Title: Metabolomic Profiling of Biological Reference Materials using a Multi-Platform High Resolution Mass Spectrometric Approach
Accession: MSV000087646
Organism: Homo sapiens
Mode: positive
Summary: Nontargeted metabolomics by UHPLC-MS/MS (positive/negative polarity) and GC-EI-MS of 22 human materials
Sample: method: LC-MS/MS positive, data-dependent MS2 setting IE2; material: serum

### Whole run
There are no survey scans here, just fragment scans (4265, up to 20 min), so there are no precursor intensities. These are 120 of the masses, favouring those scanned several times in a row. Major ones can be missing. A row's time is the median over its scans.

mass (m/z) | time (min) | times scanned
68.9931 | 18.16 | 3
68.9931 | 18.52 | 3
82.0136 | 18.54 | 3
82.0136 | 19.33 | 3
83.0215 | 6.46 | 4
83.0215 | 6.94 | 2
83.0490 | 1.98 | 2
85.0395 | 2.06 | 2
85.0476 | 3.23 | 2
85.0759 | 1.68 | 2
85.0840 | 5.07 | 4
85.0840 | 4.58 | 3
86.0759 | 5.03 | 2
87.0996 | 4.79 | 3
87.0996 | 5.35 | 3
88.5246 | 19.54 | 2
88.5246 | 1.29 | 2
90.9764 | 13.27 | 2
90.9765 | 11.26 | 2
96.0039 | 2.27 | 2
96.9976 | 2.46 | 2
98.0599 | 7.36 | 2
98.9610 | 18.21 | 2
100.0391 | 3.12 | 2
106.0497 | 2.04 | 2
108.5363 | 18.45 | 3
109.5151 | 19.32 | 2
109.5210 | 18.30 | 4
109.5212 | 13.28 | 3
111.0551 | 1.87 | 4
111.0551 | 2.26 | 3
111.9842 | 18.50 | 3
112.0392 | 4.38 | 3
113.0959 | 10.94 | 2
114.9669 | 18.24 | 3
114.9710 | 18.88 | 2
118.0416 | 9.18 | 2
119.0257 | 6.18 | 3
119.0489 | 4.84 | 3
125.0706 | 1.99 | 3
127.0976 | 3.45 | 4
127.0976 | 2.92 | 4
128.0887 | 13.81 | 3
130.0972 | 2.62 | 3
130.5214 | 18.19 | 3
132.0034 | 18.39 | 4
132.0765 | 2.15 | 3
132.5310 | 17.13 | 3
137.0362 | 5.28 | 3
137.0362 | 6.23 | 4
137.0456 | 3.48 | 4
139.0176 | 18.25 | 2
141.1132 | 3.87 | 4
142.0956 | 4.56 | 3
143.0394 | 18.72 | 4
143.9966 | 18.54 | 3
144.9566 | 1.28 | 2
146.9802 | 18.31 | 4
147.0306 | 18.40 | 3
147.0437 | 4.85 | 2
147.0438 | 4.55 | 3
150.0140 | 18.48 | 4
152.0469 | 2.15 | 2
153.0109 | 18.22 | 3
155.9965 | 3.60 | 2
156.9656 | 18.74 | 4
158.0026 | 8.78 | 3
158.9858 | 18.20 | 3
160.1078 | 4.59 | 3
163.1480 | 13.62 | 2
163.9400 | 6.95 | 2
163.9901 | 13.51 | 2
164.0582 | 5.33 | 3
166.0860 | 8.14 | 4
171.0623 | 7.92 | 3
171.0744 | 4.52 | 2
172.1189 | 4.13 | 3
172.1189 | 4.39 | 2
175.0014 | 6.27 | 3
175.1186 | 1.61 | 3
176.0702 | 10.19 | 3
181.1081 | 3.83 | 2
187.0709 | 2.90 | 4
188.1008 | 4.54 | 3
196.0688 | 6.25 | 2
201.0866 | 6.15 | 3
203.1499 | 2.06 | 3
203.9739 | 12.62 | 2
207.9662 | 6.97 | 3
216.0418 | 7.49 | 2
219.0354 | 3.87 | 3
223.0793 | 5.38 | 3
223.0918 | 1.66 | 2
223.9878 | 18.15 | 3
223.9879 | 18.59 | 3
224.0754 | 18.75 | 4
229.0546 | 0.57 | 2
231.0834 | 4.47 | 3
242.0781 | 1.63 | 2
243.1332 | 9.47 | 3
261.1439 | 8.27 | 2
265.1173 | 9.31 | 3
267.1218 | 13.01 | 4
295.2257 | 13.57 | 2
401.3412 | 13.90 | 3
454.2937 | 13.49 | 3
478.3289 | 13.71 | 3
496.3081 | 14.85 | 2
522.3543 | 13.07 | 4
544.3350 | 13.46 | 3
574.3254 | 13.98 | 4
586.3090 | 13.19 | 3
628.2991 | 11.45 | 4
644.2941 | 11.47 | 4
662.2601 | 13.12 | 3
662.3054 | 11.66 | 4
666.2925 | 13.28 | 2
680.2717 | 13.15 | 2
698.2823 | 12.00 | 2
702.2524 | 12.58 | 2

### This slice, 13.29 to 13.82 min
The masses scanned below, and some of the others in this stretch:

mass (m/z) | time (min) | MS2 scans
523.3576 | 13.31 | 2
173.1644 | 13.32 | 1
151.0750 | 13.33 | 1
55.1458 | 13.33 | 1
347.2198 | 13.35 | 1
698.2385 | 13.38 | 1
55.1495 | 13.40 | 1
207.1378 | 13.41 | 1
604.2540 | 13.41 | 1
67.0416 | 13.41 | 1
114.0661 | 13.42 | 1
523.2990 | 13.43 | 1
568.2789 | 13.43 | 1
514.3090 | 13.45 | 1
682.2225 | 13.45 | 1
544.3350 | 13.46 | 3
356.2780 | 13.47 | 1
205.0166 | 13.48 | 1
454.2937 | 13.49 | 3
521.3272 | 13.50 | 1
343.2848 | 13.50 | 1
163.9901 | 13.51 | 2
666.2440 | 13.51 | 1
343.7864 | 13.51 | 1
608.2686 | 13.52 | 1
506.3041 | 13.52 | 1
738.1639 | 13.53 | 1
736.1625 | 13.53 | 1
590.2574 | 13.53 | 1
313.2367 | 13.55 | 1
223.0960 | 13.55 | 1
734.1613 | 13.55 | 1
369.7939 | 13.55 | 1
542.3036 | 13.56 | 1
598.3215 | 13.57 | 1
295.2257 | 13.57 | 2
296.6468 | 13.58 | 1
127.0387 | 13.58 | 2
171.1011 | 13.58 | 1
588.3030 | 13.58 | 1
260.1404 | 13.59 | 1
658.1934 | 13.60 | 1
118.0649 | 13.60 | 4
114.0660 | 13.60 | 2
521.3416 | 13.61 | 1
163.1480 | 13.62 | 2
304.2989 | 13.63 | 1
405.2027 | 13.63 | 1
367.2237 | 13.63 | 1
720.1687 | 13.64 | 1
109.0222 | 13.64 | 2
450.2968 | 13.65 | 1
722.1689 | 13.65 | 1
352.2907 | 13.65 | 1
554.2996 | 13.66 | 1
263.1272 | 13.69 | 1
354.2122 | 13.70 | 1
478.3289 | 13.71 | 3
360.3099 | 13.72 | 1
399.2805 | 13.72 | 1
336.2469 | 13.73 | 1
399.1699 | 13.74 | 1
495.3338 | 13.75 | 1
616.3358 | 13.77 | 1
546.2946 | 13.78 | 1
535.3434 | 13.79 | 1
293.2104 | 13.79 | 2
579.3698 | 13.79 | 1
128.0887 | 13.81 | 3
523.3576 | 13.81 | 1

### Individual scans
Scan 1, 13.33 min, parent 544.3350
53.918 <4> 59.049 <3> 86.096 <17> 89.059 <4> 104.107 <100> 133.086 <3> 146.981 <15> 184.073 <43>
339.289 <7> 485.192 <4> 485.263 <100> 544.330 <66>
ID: LPC 18:1, C26H52NO7P, [M+Na]+ (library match). Belongs to lysophosphatidylcholine.
Assigned peaks:
544.330 = C26H52NNaO7P+ precursor
485.263 = C23H43NaO7P+ (C3H9N lost)
339.289 = C21H39O3+
146.981 = C2H5NaO4P+
104.107 = C5H14NO+
86.096 = C5H12N+

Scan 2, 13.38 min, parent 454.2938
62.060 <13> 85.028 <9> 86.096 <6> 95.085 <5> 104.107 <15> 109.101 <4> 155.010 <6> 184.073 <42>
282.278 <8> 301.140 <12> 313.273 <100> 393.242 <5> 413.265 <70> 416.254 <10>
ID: Composition C21H45NO7P+; not identified further. Class: Glycerophospholipids.
Assigned peaks:
413.265 = C19H42O7P+ (C2H3N lost)
313.273 = C19H37O3+ (C2H8NO4P lost)
301.140 = C11H26O7P+ (C10H19N lost)
282.278 = C18H36NO+ (C3H9O6P lost)
184.073 = C5H15NO4P+
155.010 = C3H8O5P+
109.101 = C8H13+
104.107 = C5H14NO+
95.085 = C7H11+
86.096 = C5H12N+
85.028 = C4H5O2+
62.060 = C2H8NO+

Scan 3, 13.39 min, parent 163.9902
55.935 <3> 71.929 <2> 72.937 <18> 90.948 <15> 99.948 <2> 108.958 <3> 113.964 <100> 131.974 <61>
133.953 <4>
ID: Likely inorganic or metal-containing ion.

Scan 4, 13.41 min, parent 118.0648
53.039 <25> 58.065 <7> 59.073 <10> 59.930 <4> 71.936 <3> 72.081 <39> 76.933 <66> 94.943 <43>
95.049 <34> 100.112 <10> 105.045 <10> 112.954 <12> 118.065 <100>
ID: Composition C8H8N+; not identified further.

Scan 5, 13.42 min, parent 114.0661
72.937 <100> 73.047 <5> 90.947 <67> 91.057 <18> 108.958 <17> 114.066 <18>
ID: Best ion formula, uncertain: C4H8N3O+. The call may need more than this one scan. Much of the strong signal is not assigned to this ion.

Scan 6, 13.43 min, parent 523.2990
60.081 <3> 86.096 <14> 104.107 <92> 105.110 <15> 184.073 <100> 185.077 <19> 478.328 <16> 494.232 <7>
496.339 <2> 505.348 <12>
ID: Fragments with one fitting formula: 104.107 C5H14NO+, 86.096 C5H12N+. Often a marker: 104.107 (choline); isomers are possible.

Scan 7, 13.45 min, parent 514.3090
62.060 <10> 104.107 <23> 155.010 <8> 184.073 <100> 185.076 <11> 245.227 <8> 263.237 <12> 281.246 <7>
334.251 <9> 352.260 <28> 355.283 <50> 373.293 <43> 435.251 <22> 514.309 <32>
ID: Fragments with one fitting formula: 104.107 C5H14NO+, 62.060 C2H8NO+. Often a marker: 104.107 (choline); isomers are possible.

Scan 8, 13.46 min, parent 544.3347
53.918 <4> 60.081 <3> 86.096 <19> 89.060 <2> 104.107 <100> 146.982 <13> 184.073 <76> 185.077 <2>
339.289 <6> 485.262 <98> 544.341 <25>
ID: Level 3: C26H52NO7P | [M+Na]+ | LPC 18:1 or isomer. Compound class: lysophosphatidylcholine.
Assigned peaks:
544.341 = C26H52NNaO7P+ precursor
485.262 = C23H43NaO7P+ (C3H9N lost)
339.289 = C21H39O3+
146.982 = C2H5NaO4P+
104.107 = C5H14NO+
86.096 = C5H12N+

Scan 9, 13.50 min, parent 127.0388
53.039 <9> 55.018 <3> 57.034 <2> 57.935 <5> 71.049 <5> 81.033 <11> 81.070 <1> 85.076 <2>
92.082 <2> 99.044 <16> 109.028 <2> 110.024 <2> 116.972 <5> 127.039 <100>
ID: Composition C6H7O3+; not identified further.
Assigned peaks:
127.039 = C6H7O3+ precursor
109.028 = C6H5O2+ (H2O lost)
99.044 = C5H7O2+ (CO lost)
81.033 = C5H5O+ (CH2O2 lost)
71.049 = C4H7O+ (C2O2 lost)
57.034 = C3H5O+ (C3H2O2 lost)
55.018 = C3H3O+ (C3H4O2 lost)
53.039 = C4H5+ (C2H2O3 lost)

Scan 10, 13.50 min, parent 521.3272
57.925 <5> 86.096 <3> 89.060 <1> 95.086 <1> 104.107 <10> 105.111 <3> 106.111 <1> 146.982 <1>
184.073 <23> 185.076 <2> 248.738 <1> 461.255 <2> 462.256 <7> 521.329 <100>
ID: Neutral losses: C3H9N to 462.256. Fragments with one fitting formula: 104.107 C5H14NO+, 95.086 C7H11+, 86.096 C5H12N+. Often a marker: 104.107 (choline); isomers are possible.

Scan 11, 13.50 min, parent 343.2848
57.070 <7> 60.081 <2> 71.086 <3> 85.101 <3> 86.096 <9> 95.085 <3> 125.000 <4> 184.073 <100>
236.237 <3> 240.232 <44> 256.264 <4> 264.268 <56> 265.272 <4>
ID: Fragments with one fitting formula: 86.096 C5H12N+, 57.070 C4H9+.

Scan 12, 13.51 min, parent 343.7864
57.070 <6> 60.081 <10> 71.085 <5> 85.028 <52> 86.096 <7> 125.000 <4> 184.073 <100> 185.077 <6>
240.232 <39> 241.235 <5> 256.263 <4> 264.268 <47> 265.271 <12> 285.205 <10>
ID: Fragments with one fitting formula: 86.096 C5H12N+, 85.028 C4H5O2+, 60.081 C3H10N+, 57.070 C4H9+. Often a marker: 85.028 (the acylcarnitine marker); isomers are possible.

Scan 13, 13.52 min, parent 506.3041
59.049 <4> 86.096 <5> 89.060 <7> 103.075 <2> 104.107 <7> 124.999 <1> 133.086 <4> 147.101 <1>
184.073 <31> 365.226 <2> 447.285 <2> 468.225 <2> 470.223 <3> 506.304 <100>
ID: Fragments with one fitting formula: 133.086 C6H13O3+, 104.107 C5H14NO+, 89.060 C4H9O2+, 86.096 C5H12N+, 59.049 C3H7O+. Often a marker: 104.107 (choline), 89.060 (polyethylene glycol unit); isomers are possible.

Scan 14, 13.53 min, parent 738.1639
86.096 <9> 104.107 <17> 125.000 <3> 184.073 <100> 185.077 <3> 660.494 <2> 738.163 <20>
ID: Fragments with one fitting formula: 104.107 C5H14NO+, 86.096 C5H12N+. Often a marker: 104.107 (choline); isomers are possible.

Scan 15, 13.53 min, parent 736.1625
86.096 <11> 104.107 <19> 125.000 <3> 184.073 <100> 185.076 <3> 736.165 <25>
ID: Fragments with one fitting formula: 104.107 C5H14NO+, 86.096 C5H12N+. Often a marker: 104.107 (choline); isomers are possible.

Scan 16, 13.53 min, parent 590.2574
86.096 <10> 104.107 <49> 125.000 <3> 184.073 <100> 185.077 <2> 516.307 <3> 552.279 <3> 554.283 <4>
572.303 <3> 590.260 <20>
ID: Fragments with one fitting formula: 104.107 C5H14NO+, 86.096 C5H12N+. Often a marker: 104.107 (choline); isomers are possible.

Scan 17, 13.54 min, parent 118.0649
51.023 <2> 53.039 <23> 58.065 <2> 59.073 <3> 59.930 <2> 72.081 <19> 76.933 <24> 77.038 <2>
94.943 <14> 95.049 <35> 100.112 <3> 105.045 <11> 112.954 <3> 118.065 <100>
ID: Composition C8H8N+; not identified further.

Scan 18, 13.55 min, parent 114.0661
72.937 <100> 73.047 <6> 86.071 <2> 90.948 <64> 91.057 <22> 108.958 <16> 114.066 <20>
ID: Best ion formula, uncertain: C4H8N3O+. The call may need more than this one scan. Much of the strong signal is not assigned to this ion.

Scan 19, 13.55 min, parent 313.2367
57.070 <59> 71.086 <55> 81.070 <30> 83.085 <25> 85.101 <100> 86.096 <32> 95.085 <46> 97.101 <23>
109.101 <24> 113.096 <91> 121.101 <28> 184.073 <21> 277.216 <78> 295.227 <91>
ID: Neutral losses: H2O to 295.227, 2 H2O to 277.216. Fragments with one fitting formula: 121.101 C9H13+, 113.096 C7H13O+, 109.101 C8H13+, 97.101 C7H13+, 95.085 C7H11+, 86.096 C5H12N+, 85.101 C6H13+, 83.085 C6H11+, 81.070 C6H9+, 71.086 C5H11+, 57.070 C4H9+.

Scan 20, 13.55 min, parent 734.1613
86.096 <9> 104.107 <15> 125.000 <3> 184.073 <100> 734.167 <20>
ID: Fragments with one fitting formula: 104.107 C5H14NO+, 86.096 C5H12N+.

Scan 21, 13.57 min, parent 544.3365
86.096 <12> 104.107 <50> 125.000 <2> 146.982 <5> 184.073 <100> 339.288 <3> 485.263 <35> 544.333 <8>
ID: Likely the lipid LPC 20:4 (C28H50NO7P, [M+H]+).
Assigned peaks:
544.333 = C28H51NO7P+ precursor
184.073 = C5H15NO4P+
104.107 = C5H14NO+
86.096 = C5H12N+

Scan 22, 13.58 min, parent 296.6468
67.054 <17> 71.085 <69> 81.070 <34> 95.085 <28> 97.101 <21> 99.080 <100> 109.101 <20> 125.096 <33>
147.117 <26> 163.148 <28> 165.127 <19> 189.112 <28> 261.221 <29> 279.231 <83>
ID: Fragments with one fitting formula: 95.085 C7H11+, 81.070 C6H9+, 71.085 C5H11+, 67.054 C5H7+.

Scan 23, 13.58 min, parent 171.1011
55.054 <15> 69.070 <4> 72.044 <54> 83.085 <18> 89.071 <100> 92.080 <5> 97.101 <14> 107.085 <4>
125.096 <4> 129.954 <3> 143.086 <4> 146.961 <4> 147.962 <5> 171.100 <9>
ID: Composition C9H15O3+; not identified further.

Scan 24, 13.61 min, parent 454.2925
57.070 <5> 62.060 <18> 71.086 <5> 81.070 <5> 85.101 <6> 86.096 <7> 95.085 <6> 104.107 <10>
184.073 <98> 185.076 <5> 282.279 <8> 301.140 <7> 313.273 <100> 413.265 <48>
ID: Composition C21H45NO7P+; not identified further. Class: Glycerophospholipids. This scan alone may not settle the call.
Assigned peaks:
413.265 = C19H42O7P+ (C2H3N lost)
313.273 = C19H37O3+ (C2H8NO4P lost)
301.140 = C11H26O7P+ (C10H19N lost)
282.279 = C18H36NO+ (C3H9O6P lost)
184.073 = C5H15NO4P+
104.107 = C5H14NO+
95.085 = C7H11+
86.096 = C5H12N+
85.101 = C6H13+
81.070 = C6H9+
71.086 = C5H11+
62.060 = C2H8NO+
57.070 = C4H9+

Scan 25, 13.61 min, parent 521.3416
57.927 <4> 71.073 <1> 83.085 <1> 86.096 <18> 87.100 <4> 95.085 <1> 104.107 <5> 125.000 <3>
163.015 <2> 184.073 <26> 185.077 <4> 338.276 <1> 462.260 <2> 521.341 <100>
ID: Best ion formula, uncertain: C26H51NO7P+. What was isolated is the M+1 isotope of that ion.

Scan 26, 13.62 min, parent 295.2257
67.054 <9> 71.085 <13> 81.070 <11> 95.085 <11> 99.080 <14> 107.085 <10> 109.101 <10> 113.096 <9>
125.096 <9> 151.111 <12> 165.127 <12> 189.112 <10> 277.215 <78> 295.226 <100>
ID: C18H31O3+; most likely C18H30O3 as [M+H]+. No structure assigned. Class: Fatty Acyls.
Assigned peaks:
295.226 = C18H31O3+ precursor
277.215 = C18H29O2+ (H2O lost)
165.127 = C11H17O+ (C7H14O2 lost)
151.111 = C10H15O+ (C8H16O2 lost)
125.096 = C8H13O+ (C10H18O2 lost)
113.096 = C7H13O+ (C11H18O2 lost)
109.101 = C8H13+ (C10H18O3 lost)
107.085 = C8H11+ (C10H20O3 lost)
99.080 = C6H11O+ (C12H20O2 lost)
95.085 = C7H11+
81.070 = C6H9+
71.085 = C5H11+
67.054 = C5H7+

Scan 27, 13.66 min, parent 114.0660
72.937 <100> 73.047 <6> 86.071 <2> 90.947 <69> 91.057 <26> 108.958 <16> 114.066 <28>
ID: Best ion formula, uncertain: C4H8N3O+. The call may need more than this one scan. Much of the strong signal is not assigned to this ion.

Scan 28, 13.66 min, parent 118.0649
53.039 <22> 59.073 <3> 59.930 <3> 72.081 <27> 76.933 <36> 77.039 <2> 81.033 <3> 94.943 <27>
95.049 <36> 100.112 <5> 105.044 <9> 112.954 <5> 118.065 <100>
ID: Composition C8H8N+; not identified further.

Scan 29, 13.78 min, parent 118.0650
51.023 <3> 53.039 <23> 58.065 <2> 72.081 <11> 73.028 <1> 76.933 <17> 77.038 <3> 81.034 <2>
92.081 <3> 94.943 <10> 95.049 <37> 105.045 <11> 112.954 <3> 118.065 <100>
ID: Composition C8H8N+; not identified further.

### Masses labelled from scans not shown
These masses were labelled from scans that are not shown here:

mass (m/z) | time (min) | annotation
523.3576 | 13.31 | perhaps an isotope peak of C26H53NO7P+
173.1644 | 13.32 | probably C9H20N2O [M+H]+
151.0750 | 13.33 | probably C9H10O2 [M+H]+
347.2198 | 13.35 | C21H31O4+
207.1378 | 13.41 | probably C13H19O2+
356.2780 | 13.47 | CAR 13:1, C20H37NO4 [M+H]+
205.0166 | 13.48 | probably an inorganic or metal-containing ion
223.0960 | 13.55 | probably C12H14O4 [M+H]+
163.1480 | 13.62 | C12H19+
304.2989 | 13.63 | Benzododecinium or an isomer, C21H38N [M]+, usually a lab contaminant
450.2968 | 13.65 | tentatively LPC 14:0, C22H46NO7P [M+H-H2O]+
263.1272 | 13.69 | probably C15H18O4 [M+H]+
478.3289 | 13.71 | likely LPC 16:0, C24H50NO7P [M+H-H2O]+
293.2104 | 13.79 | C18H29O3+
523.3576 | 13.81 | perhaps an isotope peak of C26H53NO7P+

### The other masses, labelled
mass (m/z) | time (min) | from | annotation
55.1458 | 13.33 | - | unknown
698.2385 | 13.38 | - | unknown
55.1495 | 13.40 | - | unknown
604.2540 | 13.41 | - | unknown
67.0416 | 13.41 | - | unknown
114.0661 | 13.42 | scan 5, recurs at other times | tentatively C4H8N3O+ (the spectrum may be mixed) (perhaps background, or a peak's tail)
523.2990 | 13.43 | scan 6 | unknown
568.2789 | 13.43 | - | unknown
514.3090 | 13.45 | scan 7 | unknown
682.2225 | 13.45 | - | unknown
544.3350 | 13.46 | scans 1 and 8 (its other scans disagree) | putatively LPC 18:1, C26H52NO7P [M+Na]+
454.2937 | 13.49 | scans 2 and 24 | C21H45NO7P+
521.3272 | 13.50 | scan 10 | unknown
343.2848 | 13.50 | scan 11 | unknown
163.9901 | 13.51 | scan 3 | probably an inorganic or metal-containing ion
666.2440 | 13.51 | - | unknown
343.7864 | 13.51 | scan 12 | unknown
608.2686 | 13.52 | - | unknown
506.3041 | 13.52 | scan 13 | unknown
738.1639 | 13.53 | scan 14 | unknown
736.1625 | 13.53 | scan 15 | unknown
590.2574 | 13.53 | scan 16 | unknown
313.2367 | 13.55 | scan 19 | unknown
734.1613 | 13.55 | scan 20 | unknown
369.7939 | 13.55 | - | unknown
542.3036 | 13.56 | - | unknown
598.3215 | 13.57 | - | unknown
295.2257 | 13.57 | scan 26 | probably C18H30O3 [M+H]+
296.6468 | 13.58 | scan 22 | unknown
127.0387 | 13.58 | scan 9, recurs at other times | C6H7O3+ (perhaps background, or a peak's tail)
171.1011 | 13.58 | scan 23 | probably C9H15O3+
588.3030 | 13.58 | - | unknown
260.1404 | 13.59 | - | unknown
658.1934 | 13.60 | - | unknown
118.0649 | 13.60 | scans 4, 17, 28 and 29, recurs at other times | probably C8H8N+ (perhaps background, or a peak's tail)
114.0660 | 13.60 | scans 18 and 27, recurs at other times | tentatively C4H8N3O+ (the spectrum may be mixed) (perhaps background, or a peak's tail)
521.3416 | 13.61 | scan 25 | perhaps an isotope peak of C26H51NO7P+
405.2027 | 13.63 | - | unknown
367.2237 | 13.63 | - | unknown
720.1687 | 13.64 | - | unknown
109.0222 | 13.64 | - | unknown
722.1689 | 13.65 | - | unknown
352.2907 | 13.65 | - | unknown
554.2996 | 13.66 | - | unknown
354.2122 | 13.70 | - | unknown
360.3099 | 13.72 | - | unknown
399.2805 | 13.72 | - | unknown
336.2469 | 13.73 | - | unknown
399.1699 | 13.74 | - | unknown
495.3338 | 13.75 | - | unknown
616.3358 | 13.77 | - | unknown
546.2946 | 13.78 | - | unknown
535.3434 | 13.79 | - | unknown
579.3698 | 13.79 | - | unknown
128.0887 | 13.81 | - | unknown